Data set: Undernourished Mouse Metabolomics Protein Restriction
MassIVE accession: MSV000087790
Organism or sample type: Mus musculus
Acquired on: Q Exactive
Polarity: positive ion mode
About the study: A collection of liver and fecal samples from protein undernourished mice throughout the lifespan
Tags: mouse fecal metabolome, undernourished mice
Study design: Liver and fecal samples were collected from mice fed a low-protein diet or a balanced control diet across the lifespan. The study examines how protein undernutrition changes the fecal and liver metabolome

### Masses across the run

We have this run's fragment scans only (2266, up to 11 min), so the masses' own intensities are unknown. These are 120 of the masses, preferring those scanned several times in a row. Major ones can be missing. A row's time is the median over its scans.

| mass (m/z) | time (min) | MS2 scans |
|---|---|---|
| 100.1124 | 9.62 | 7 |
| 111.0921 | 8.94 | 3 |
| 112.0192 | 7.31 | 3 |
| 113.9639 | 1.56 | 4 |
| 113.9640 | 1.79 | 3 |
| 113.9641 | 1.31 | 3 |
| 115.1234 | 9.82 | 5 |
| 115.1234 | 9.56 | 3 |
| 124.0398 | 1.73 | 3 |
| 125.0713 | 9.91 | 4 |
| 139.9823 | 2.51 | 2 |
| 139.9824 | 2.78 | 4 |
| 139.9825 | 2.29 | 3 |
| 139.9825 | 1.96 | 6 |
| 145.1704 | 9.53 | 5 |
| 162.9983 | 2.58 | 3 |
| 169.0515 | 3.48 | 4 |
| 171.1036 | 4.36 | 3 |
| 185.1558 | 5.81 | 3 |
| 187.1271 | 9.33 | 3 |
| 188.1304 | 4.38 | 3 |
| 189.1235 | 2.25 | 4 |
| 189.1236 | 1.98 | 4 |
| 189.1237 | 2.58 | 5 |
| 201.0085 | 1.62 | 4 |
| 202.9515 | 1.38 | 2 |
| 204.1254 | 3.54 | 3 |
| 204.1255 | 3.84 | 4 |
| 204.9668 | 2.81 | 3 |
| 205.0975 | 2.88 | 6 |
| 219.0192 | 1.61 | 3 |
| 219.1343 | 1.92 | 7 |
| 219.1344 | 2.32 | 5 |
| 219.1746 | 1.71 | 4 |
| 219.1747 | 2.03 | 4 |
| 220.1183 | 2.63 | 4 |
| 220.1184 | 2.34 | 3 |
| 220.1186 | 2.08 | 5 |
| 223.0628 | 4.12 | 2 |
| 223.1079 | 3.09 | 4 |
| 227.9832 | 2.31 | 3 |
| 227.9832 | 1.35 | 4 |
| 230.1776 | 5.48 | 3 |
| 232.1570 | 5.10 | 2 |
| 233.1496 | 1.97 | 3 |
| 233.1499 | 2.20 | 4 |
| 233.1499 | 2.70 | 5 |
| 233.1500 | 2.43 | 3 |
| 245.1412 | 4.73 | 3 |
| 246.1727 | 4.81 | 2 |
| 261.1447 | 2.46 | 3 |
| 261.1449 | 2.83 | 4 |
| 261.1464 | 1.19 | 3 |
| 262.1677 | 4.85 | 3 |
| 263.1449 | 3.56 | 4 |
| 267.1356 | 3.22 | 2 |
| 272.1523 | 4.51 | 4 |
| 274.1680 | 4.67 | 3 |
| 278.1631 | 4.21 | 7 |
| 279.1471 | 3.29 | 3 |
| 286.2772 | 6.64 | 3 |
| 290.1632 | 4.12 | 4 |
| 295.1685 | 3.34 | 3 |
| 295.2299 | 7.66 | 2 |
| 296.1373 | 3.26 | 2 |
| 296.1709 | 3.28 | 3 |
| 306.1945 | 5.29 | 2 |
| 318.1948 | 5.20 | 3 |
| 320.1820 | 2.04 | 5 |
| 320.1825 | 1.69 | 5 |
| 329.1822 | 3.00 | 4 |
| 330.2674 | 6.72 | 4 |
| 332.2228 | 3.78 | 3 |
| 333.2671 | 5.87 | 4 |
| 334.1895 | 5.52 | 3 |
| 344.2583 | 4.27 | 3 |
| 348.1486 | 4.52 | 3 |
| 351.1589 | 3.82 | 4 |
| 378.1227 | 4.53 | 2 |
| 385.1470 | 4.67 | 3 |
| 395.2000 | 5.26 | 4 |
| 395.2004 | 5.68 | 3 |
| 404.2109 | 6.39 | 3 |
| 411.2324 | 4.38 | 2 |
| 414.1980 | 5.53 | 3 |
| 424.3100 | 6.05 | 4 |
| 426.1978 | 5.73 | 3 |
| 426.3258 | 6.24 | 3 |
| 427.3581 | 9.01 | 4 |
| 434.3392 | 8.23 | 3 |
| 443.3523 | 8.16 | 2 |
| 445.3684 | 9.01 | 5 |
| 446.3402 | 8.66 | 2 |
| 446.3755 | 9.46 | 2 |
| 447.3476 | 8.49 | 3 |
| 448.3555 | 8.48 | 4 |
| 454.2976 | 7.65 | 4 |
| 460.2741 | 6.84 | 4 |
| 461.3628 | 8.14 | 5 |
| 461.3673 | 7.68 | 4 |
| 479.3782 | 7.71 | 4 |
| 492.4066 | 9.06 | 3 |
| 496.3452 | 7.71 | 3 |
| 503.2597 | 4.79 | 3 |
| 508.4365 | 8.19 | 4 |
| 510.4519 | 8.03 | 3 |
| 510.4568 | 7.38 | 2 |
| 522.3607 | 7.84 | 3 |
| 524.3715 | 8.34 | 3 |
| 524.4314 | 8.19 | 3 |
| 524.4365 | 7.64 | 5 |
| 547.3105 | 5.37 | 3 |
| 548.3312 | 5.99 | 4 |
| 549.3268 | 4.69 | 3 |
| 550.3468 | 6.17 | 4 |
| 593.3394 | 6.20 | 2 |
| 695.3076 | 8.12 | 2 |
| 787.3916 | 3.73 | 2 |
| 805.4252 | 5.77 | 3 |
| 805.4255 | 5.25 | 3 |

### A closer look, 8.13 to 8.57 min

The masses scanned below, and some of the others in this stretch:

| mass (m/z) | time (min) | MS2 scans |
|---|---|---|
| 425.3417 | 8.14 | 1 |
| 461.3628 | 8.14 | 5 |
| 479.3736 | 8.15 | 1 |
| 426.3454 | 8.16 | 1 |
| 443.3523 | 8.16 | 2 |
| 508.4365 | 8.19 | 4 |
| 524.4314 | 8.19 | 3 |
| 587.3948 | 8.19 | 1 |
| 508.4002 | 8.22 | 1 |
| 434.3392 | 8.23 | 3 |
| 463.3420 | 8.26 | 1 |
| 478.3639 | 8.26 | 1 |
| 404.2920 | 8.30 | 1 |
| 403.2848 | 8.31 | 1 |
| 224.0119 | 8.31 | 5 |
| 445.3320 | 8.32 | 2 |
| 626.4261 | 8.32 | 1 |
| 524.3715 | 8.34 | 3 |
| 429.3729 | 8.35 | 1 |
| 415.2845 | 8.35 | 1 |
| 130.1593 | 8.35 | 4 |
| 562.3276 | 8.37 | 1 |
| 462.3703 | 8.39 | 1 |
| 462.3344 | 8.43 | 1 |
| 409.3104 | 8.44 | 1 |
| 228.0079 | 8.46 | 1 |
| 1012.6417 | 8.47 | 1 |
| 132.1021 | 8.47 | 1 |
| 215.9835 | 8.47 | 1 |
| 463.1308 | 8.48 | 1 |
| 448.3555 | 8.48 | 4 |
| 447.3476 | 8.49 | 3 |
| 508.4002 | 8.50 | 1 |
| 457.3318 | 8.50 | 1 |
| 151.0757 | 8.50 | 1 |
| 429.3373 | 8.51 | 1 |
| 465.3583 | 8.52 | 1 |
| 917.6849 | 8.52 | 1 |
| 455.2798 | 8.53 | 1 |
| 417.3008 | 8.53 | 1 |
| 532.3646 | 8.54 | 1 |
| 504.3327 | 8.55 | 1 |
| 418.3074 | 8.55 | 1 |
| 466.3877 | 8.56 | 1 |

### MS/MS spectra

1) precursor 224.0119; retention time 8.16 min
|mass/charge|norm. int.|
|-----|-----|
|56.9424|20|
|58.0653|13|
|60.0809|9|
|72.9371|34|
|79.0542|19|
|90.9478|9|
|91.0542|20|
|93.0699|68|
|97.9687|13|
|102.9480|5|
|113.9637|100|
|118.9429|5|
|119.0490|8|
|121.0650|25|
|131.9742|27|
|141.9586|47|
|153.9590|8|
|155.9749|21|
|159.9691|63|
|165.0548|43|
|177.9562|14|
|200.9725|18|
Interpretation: Likely inorganic or metal-containing ion. (p = 0.80)

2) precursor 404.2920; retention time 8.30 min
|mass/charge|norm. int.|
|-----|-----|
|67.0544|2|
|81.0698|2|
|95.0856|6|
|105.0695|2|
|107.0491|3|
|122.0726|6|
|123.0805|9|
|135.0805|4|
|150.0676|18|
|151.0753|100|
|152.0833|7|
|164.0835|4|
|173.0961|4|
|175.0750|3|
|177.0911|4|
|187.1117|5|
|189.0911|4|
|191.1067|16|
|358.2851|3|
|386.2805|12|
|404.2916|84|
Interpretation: Losses from the precursor: H2O to 386.2805. Formula candidates: C23H38N3O3+, score 0.74. If right, neutral C23H37N3O3, [M+H]+. Under C23H38N3O3+: fragments: 386.2805 C23H36N3O2+, 191.1067 C12H15O2+, 189.0911 C12H13O2+, 187.1117 C13H15O+, 177.0911 C11H13O2+, 152.0833 C7H10N3O+, 151.0753 C9H11O2+, 150.0676 C7H8N3O+, 123.0805 C8H11O+, 122.0726 C6H8N3+, 95.0856 C7H11+.

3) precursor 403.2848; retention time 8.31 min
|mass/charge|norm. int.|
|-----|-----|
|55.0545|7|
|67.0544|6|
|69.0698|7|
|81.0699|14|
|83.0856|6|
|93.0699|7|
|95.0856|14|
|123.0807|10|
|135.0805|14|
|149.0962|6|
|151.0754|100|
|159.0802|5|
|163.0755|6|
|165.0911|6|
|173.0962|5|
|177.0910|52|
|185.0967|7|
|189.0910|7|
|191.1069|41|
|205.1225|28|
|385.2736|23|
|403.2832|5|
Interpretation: The ion is C25H39O4+. (p = 0.99). Class: Prenol lipids.
Peak formulas, by exact mass:
55.0545 C4H7+
67.0544 C5H7+
69.0698 C5H9+
81.0699 C6H9+
83.0856 C6H11+
93.0699 C7H9+
95.0856 C7H11+
123.0807 C8H11O+
135.0805 C9H11O+
149.0962 C10H13O+
151.0754 C9H11O2+
159.0802 C11H11O+
163.0755 C10H11O2+
165.0911 C10H13O2+
173.0962 C12H13O+
177.0910 C11H13O2+
185.0967 C13H13O+
189.0910 C12H13O2+
191.1069 C12H15O2+
205.1225 C13H17O2+ loss of C12H22O2
385.2736 C25H37O3+ loss of H2O
403.2832 C25H39O4+ (precursor)

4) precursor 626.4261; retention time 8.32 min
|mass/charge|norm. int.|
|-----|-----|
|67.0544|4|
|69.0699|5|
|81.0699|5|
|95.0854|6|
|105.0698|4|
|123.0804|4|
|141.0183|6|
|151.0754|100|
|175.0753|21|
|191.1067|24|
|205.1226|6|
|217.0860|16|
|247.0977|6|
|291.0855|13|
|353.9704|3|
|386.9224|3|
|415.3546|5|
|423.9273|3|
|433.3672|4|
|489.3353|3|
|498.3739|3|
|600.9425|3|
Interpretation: Ion C34H60NO9+, likely [M+NH4]+ of C34H56O9; structure open. (p = 0.93).
Peak formulas, by exact mass:
69.0699 C5H9+
81.0699 C6H9+
95.0854 C7H11+
141.0183 C6H5O4+
151.0754 C9H11O2+
175.0753 C11H11O2+
191.1067 C12H15O2+
205.1226 C13H17O2+
217.0860 C13H13O3+
247.0977 C14H15O4+
291.0855 C15H15O6+
415.3546 C28H47O2+
433.3672 C28H49O3+ loss of C6H11NO6

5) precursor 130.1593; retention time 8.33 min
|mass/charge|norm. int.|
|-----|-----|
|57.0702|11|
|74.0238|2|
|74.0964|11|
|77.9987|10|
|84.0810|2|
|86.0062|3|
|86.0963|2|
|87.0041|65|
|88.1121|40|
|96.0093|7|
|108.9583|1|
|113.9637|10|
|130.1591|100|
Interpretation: The ion is C8H20N+. May be an in-source fragment.

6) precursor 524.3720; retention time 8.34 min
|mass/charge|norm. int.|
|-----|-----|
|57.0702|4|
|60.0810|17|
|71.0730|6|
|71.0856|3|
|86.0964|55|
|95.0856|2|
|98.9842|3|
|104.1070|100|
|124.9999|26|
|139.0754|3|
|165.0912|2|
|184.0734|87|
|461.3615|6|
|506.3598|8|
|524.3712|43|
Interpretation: lysophosphatidylcholine; LPC 18:0; C26H54NO7P; [M+H]+.
Peak formulas, by exact mass:
60.0810 C3H10N+
86.0964 C5H12N+
104.1070 C5H14NO+
124.9999 C2H6O4P+
184.0734 C5H15NO4P+
506.3598 C26H53NO6P+ loss of H2O
524.3712 C26H55NO7P+ (precursor)

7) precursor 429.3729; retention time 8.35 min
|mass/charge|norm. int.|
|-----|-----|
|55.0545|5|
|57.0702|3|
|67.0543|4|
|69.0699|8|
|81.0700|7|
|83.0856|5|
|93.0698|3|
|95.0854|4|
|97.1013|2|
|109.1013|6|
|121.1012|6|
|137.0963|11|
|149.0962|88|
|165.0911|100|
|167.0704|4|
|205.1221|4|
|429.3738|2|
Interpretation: Ion C29H49O2+, likely [M+H]+ of C29H48O2; structure open. (p = 0.74).
Chance of each structure for C29H48O2 [M+H]+:
Cc1c(C)c2c(c(C)c1O)CCC(C)(C=CCC(C)CCCC(C)CCCC(C)C)O2: 29%
CCCCCCCCCCCCCC=CCC1(C)CCc2c(C)c(O)c(C)c(C)c2O1: 3%
C=C(C)C(CCC(C)CCCC(C)C)CCC1(C)CCc2c(C)c(O)c(C)c(C)c2O1: 3%
none of these: 65%
Peak formulas, by exact mass:
55.0545 C4H7+
67.0543 C5H7+
69.0699 C5H9+
81.0700 C6H9+
83.0856 C6H11+
95.0854 C7H11+
109.1013 C8H13+
121.1012 C9H13+
137.0963 C9H13O+
149.0962 C10H13O+
165.0911 C10H13O2+
205.1221 C13H17O2+
429.3738 C29H49O2+ (precursor)

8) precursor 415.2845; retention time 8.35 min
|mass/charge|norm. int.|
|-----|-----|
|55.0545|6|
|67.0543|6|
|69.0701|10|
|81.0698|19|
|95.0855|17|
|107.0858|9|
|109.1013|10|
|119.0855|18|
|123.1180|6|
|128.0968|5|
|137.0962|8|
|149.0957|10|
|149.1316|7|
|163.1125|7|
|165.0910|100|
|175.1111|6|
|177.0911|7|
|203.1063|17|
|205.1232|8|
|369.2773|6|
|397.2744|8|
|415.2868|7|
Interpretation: Tentatively 11'-Carboxy-alpha-tocotrienol, CC(=CCCC1(C)CCc2c(C)c(O)c(C)c(C)c2O1)CCC=C(C)CCC(=O)O or a related isomer (C26H38O4, [M+H]+). (p = 0.51).
Chance of each structure for C26H38O4 [M+H]+:
11'-Carboxy-alpha-tocotrienol, CC(=CCCC1(C)CCc2c(C)c(O)c(C)c(C)c2O1)CCC=C(C)CCC(=O)O: 41%
none of these: 59%
Peak formulas, by exact mass:
55.0545 C4H7+
67.0543 C5H7+
69.0701 C5H9+
81.0698 C6H9+
95.0855 C7H11+
107.0858 C8H11+
109.1013 C8H13+
119.0855 C9H11+
123.1180 C9H15+
137.0962 C9H13O+
149.0957 C10H13O+
149.1316 C11H17+
163.1125 C11H15O+
165.0910 C10H13O2+
175.1111 C12H15O+
177.0911 C11H13O2+
203.1063 C13H15O2+
205.1232 C13H17O2+
369.2773 C25H37O2+ loss of CH2O2
397.2744 C26H37O3+ loss of H2O
415.2868 C26H39O4+ (precursor)

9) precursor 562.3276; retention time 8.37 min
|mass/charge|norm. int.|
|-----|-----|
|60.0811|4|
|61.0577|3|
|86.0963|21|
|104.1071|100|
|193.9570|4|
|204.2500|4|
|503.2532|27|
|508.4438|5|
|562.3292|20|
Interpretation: Elutes with scan 6, and together they fit one molecule, C26H54NO7P, as [M+H]+ there and [M+K]+ here. Tentatively the lipid LPC 18:0 (C26H54NO7P, [M+K]+). (p = 0.56).
Peak formulas, by exact mass:
60.0811 C3H10N+
86.0963 C5H12N+
104.1071 C5H14NO+
503.2532 C23H45KO7P+ loss of C3H9N
562.3292 C26H54KNO7P+ (precursor)

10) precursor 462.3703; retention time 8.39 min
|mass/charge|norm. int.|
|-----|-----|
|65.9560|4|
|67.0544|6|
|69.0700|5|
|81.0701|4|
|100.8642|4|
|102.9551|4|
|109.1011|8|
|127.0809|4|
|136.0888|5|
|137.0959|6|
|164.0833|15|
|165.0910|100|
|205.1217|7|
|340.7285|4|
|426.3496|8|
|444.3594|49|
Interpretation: Losses from the precursor: H2O to 444.3594. Formula candidates: C27H48N3O3+, score 0.81; C25H53NO4P+, score 0.17. If right, neutral C27H47N3O3, [M+H]+. Under C27H48N3O3+: assigned product ions: 444.3594 C27H46N3O2+, 426.3496 C27H44N3O+, 205.1217 C13H17O2+, 165.0910 C10H13O2+, 164.0833 C8H10N3O+, 137.0959 C9H13O+, 109.1011 C8H13+, 81.0701 C6H9+, 69.0700 C5H9+, 67.0544 C5H7+.

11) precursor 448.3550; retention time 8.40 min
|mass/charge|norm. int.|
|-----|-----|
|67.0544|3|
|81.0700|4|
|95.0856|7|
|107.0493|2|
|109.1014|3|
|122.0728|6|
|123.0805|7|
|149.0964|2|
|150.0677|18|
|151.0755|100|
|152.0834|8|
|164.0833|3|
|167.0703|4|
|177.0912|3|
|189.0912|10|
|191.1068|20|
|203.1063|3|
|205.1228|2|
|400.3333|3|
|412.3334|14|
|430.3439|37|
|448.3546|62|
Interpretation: Best ion formula, uncertain: C28H47O4+. (p = 0.89) Class: Prenol lipids. What was isolated is the M+1 isotope of that ion.

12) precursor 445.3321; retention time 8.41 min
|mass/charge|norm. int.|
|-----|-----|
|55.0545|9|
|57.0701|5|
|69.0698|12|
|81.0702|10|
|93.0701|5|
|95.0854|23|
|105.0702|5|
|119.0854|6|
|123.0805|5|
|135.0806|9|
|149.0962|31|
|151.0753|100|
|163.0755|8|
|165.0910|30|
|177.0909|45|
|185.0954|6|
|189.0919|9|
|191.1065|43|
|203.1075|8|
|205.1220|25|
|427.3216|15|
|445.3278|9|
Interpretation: The ion is C28H45O4+. (p = 1.00).
Peak formulas, by exact mass:
55.0545 C4H7+
57.0701 C4H9+
69.0698 C5H9+
81.0702 C6H9+
93.0701 C7H9+
95.0854 C7H11+
105.0702 C8H9+
119.0854 C9H11+
123.0805 C8H11O+
135.0806 C9H11O+
149.0962 C10H13O+
151.0753 C9H11O2+
163.0755 C10H11O2+
165.0910 C10H13O2+
177.0909 C11H13O2+
185.0954 C13H13O+
189.0919 C12H13O2+
191.1065 C12H15O2+
203.1075 C13H15O2+
205.1220 C13H17O2+
427.3216 C28H43O3+ loss of H2O
445.3278 C28H45O4+ (precursor)

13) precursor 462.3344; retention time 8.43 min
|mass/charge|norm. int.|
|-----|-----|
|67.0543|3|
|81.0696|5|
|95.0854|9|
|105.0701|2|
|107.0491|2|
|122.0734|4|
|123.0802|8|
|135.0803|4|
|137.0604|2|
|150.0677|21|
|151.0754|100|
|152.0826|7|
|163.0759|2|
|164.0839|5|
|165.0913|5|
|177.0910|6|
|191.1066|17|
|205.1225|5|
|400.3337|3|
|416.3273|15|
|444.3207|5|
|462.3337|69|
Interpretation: Likely siloxane background ion. This scan alone may not settle the call. (p = 0.91)

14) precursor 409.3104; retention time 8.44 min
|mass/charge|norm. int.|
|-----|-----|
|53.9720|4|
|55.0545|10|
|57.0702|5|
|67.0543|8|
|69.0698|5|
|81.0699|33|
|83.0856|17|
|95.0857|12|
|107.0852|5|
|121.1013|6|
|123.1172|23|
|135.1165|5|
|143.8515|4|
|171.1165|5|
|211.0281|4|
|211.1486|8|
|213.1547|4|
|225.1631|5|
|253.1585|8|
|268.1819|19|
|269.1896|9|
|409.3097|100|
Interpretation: Fragments with one fitting formula: 83.0856 C6H11+, 69.0698 C5H9+, 57.0702 C4H9+, 55.0545 C4H7+. Formula candidates: C28H41O2+, score 0.42.

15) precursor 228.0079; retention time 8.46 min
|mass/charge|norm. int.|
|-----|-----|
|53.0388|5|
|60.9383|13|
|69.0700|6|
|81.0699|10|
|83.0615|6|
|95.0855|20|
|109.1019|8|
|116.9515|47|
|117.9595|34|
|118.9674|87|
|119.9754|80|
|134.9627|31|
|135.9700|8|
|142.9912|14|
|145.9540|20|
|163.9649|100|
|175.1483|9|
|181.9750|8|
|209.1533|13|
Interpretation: Likely inorganic or metal-containing ion. (p = 0.80)

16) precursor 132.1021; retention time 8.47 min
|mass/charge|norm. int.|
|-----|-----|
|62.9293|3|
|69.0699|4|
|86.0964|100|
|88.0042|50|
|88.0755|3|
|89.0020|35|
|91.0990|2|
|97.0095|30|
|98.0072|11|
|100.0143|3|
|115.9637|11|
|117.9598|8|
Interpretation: Ion C6H14NO2+, likely [M+H]+ of C6H13NO2; structure open. Much of the strong signal is not assigned to this ion.

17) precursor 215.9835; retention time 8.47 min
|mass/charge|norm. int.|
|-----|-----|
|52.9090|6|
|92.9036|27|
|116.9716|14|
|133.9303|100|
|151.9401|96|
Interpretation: Likely inorganic or metal-containing ion. This scan alone may not settle the call. (p = 0.77)

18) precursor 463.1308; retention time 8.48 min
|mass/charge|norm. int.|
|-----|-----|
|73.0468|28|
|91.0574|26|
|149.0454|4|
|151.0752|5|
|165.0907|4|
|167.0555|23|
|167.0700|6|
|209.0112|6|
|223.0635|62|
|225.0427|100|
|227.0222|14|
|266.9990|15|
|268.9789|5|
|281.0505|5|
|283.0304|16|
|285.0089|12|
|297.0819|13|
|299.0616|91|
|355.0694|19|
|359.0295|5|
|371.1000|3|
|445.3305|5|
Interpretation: Likely siloxane background ion. (p = 0.92)

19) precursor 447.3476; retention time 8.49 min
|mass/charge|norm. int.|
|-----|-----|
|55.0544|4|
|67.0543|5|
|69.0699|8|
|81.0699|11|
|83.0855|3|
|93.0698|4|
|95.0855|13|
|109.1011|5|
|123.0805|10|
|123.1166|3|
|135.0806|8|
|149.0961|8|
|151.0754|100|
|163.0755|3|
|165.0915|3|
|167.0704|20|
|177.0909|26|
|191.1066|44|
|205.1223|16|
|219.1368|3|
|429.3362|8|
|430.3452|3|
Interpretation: Tentatively 13'-Carboxy-gamma-tocopherol, Cc1c(O)cc2c(c1C)OC(C)(CCCC(C)CCCC(C)CCCC(C)C(=O)O)CC2 or a related isomer (C28H46O4, [M+H]+). (p = 0.57). Class: Prenol lipids.
Peak formulas, by exact mass:
67.0543 C5H7+
69.0699 C5H9+
81.0699 C6H9+
93.0698 C7H9+
95.0855 C7H11+
109.1011 C8H13+
123.0805 C8H11O+
135.0806 C9H11O+
149.0961 C10H13O+
151.0754 C9H11O2+
167.0704 C9H11O3+
177.0909 C11H13O2+
191.1066 C12H15O2+
205.1223 C13H17O2+
429.3362 C28H45O3+ loss of H2O

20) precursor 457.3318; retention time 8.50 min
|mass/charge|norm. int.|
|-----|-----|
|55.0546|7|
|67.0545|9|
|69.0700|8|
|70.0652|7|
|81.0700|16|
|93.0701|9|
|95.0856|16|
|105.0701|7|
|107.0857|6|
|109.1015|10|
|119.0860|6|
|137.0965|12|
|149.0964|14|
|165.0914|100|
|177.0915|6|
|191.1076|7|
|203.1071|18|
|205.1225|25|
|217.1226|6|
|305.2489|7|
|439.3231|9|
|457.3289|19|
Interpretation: Tentatively CC(=CCCC(C)=CCCC1(C)CCc2c(C)c(O)c(C)c(C)c2O1)CCC=C(CO)CO or a related isomer (C29H44O4, [M+H]+). (p = 0.51). Class: Prenol lipids.
Chance of each structure for C29H44O4 [M+H]+:
CC(=CCCC(C)=CCCC1(C)CCc2c(C)c(O)c(C)c(C)c2O1)CCC=C(CO)CO: 15%
CC(=CCCC1(C)CCc2c(C)c(O)c(C)c(C)c2O1)CCC=C(C)CCCC(C)C(=O)O (in silico): 5%
none of these: 80%
Peak formulas, by exact mass:
55.0546 C4H7+
67.0545 C5H7+
69.0700 C5H9+
81.0700 C6H9+
93.0701 C7H9+
95.0856 C7H11+
105.0701 C8H9+
107.0857 C8H11+
109.1015 C8H13+
119.0860 C9H11+
137.0965 C9H13O+
149.0964 C10H13O+
165.0914 C10H13O2+
177.0915 C11H13O2+
191.1076 C12H15O2+
203.1071 C13H15O2+
205.1225 C13H17O2+
217.1226 C14H17O2+
305.2489 C20H33O2+ loss of C9H12O2
439.3231 C29H43O3+ loss of H2O
457.3289 C29H45O4+ (precursor)

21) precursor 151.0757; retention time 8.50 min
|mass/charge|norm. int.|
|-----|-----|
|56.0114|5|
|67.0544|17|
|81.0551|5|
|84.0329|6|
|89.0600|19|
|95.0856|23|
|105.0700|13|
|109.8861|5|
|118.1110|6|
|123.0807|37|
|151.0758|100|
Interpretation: The ion is C9H11O2+. May be an in-source fragment. (p = 0.92).
Peak formulas, by exact mass:
67.0544 C5H7+ loss of C4H4O2
95.0856 C7H11+ loss of C2O2
105.0700 C8H9+ loss of CH2O2
123.0807 C8H11O+ loss of CO
151.0758 C9H11O2+ (precursor)

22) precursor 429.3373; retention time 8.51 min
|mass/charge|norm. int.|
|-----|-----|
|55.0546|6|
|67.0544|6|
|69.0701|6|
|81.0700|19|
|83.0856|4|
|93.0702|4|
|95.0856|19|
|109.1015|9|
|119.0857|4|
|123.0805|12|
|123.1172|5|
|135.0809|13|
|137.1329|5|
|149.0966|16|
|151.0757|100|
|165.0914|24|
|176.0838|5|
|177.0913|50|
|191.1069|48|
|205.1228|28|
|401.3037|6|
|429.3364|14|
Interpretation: Appears at about the same time as scan 19, and the two masses fit one molecule, C28H46O4, as [M+H]+ there and [M+H-H2O]+ here. That would make the ion C28H45O3+.
Chance of each structure:
13'-Carboxy-gamma-tocopherol, Cc1c(O)cc2c(c1C)OC(C)(CCCC(C)CCCC(C)CCCC(C)C(=O)O)CC2 as [M+H-H2O]+: 13%
CC(C)=CCCC(C)=CCCC(C)=CCCC(C)(O)CCc1cc(O)c(C)c(C)c1O as [M+H]+: 4%
CC(C)=CCCC(C)=CCCC(C)=CCCC(C)(O)CCc1c(C)c(O)cc(C)c1O as [M+H]+: 4%
none of these: 79%
Peak formulas, by exact mass:
55.0546 C4H7+
67.0544 C5H7+
69.0701 C5H9+
81.0700 C6H9+
93.0702 C7H9+
95.0856 C7H11+
109.1015 C8H13+
119.0857 C9H11+
123.0805 C8H11O+
123.1172 C9H15+
135.0809 C9H11O+
137.1329 C10H17+
149.0966 C10H13O+
151.0757 C9H11O2+
165.0914 C10H13O2+
177.0913 C11H13O2+
191.1069 C12H15O2+
205.1228 C13H17O2+
401.3037 C26H41O3+ loss of C2H4
429.3364 C28H45O3+ (precursor)

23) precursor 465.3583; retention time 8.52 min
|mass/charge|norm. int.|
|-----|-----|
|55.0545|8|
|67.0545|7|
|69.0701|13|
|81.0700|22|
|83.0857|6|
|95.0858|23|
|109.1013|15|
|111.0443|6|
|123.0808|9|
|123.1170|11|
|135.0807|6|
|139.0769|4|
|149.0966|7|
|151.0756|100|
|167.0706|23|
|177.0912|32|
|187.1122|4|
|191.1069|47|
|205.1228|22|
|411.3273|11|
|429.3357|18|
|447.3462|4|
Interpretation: Ion C28H49O5+, likely [M+H]+ of C28H48O5; structure open. (p = 0.89). Class: Prenol lipids.
Chance of each structure for C28H48O5 [M+H]+:
Cc1c(O)cc2c(c1C)OC(C)(CCCC(C)CCCC(C)(O)CCC(O)C(C)(C)O)CC2 (in silico): 13%
Cc1cc(O)c(C)c(CCC(C)(O)CCCC(C)CCCC(C)CCCC(C)C(=O)O)c1O (in silico): 3%
none of these: 84%
Peak formulas, by exact mass:
55.0545 C4H7+
67.0545 C5H7+
69.0701 C5H9+
81.0700 C6H9+
83.0857 C6H11+
95.0858 C7H11+
109.1013 C8H13+
111.0443 C6H7O2+
123.0808 C8H11O+
123.1170 C9H15+
135.0807 C9H11O+
139.0769 C8H11O2+
149.0966 C10H13O+
151.0756 C9H11O2+
167.0706 C9H11O3+
177.0912 C11H13O2+
187.1122 C13H15O+
191.1069 C12H15O2+
205.1228 C13H17O2+
411.3273 C28H43O2+ loss of 3 H2O
429.3357 C28H45O3+ loss of 2 H2O
447.3462 C28H47O4+ loss of H2O

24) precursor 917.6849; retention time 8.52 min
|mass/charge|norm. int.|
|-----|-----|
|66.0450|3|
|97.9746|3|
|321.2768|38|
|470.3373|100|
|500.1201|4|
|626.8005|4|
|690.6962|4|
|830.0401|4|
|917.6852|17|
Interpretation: Best ion formula, uncertain: C58H93O8+. This ion alone may not settle the call. (p = 0.62).
Peak formulas, by exact mass:
321.2768 C21H37O2+
917.6852 C58H93O8+ (precursor)

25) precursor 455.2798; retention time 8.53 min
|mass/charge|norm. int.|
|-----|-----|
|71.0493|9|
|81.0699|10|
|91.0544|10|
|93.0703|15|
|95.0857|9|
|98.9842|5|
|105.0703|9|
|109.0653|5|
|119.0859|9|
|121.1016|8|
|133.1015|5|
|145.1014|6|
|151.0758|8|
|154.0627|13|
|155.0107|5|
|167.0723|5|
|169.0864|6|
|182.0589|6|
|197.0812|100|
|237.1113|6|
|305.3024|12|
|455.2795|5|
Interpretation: Formula candidates: C21H44O8P+, score 0.30.

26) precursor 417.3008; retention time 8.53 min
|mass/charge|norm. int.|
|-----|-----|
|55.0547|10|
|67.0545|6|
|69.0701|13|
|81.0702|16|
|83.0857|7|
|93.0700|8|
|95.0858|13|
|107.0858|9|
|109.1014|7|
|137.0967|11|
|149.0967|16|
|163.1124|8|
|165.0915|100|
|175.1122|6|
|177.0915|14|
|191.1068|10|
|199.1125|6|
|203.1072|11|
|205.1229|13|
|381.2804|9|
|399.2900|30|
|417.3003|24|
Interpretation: Ion C26H41O4+, likely [M+H]+ of C26H40O4; structure open. (p = 0.85).
Chance of each structure for C26H40O4 [M+H]+:
CC(=CCCCCC(C)C(=O)O)CCCC1(C)CCc2c(C)c(O)c(C)c(C)c2O1: 8%
CC(=CCCC(C)CCCC1(C)CCc2c(C)c(O)c(C)c(C)c2O1)CCC(=O)O (in silico): 5%
none of these: 87%
Peak formulas, by exact mass:
55.0547 C4H7+
67.0545 C5H7+
69.0701 C5H9+
81.0702 C6H9+
83.0857 C6H11+
93.0700 C7H9+
95.0858 C7H11+
107.0858 C8H11+
109.1014 C8H13+
137.0967 C9H13O+
149.0967 C10H13O+
163.1124 C11H15O+
165.0915 C10H13O2+
175.1122 C12H15O+
177.0915 C11H13O2+
191.1068 C12H15O2+
199.1125 C14H15O+
203.1072 C13H15O2+
205.1229 C13H17O2+
381.2804 C26H37O2+ loss of 2 H2O
399.2900 C26H39O3+ loss of H2O
417.3003 C26H41O4+ (precursor)

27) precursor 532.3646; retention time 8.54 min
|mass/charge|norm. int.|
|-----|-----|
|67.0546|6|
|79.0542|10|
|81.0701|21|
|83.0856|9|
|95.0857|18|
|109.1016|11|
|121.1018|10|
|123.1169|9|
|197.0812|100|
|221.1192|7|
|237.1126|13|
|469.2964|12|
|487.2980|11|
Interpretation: Ion C31H50NO6+, likely [M+NH4]+ of C31H46O6; structure open. (p = 0.79). Class: Prenol lipids.
Peak formulas, by exact mass:
67.0546 C5H7+
79.0542 C6H7+
81.0701 C6H9+
83.0856 C6H11+
95.0857 C7H11+
109.1016 C8H13+
121.1018 C9H13+
123.1169 C9H15+
197.0812 C10H13O4+
221.1192 C13H17O3+
237.1126 C13H17O4+
469.2964 C29H41O5+

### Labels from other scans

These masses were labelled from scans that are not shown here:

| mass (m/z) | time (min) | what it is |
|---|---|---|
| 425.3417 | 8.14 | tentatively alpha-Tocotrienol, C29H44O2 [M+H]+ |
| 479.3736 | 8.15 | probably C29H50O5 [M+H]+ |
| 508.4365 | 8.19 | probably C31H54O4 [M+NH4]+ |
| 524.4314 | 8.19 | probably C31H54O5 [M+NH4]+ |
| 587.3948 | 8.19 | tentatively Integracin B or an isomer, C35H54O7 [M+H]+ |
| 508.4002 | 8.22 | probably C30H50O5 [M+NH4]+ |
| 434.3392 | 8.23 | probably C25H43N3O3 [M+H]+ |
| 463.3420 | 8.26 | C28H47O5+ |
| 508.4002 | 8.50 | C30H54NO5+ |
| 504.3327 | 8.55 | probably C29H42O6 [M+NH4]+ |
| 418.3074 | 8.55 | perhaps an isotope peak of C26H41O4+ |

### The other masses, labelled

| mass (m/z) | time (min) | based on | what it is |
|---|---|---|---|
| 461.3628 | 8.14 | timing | probably [M+H-H2O]+ of the molecule that gives 479.3736 (C29H50O5) |
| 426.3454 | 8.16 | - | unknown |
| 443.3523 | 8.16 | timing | probably [M+H-2H2O]+ of the molecule that gives 479.3736 (C29H50O5) |
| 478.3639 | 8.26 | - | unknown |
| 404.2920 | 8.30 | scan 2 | unknown |
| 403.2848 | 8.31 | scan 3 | C25H39O4+ |
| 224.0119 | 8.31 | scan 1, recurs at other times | probably an inorganic or metal-containing ion (perhaps background, or a peak's tail) |
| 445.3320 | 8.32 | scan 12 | C28H45O4+ |
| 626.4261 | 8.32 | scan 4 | probably C34H56O9 [M+NH4]+ |
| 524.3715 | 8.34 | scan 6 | LPC 18:0, C26H54NO7P [M+H]+ |
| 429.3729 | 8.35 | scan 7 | probably C29H48O2 [M+H]+ |
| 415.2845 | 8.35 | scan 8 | tentatively 11'-Carboxy-alpha-tocotrienol or an isomer, C26H38O4 [M+H]+ |
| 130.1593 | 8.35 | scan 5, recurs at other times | probably C8H20N+ (perhaps background, or a peak's tail) |
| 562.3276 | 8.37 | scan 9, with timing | probably [M+K]+ of the molecule that gives 524.3715 (LPC 18:0) |
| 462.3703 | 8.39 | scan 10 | unknown |
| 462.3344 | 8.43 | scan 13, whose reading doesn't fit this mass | unknown |
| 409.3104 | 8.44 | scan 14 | unknown |
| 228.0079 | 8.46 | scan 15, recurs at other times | probably an inorganic or metal-containing ion (perhaps background, or a peak's tail) |
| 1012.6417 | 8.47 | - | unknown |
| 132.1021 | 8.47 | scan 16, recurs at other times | probably C6H13NO2 [M+H]+ (the spectrum may be mixed) (perhaps background, or a peak's tail) |
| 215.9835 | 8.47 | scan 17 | probably an inorganic or metal-containing ion |
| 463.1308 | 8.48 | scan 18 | probably a siloxane background ion |
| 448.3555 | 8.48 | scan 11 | perhaps an isotope peak of C28H47O4+ |
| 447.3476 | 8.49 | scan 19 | tentatively 13'-Carboxy-gamma-tocopherol or an isomer, C28H46O4 [M+H]+ |
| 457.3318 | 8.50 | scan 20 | tentatively CC(=CCCC(C)=CCCC1(C)CCc2c(C)c(O)c(C)c(C)c2O1)CCC=C(CO)CO or an isomer, C29H44O4 [M+H]+ |
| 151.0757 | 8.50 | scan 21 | C9H11O2+ |
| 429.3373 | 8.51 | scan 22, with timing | probably [M+H-H2O]+ of the molecule that gives 447.3476 (tentatively 13'-Carboxy-gamma-tocopherol or an isomer) |
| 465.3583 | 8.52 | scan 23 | probably C28H48O5 [M+H]+ |
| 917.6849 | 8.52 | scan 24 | tentatively C58H93O8+ |
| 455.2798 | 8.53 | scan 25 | unknown |
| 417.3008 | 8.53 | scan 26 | probably C26H40O4 [M+H]+ |
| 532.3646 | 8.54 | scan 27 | probably C31H46O6 [M+NH4]+ |
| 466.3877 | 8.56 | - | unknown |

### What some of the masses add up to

- At 8.15 min, 3 masses probably come from one molecule, C29H50O5: 479.3736 [M+H]+, 461.3628 [M+H-H2O]+ and 443.3523 [M+H-2H2O]+.
- At 8.34 min, 2 masses probably come from one molecule, LPC 18:0 (C26H54NO7P): 524.3715 [M+H]+ and 562.3276 [M+K]+.
- At 8.49 min, 2 masses probably come from one molecule, tentatively 13'-Carboxy-gamma-tocopherol or an isomer (C28H46O4): 447.3476 [M+H]+ and 429.3373 [M+H-H2O]+.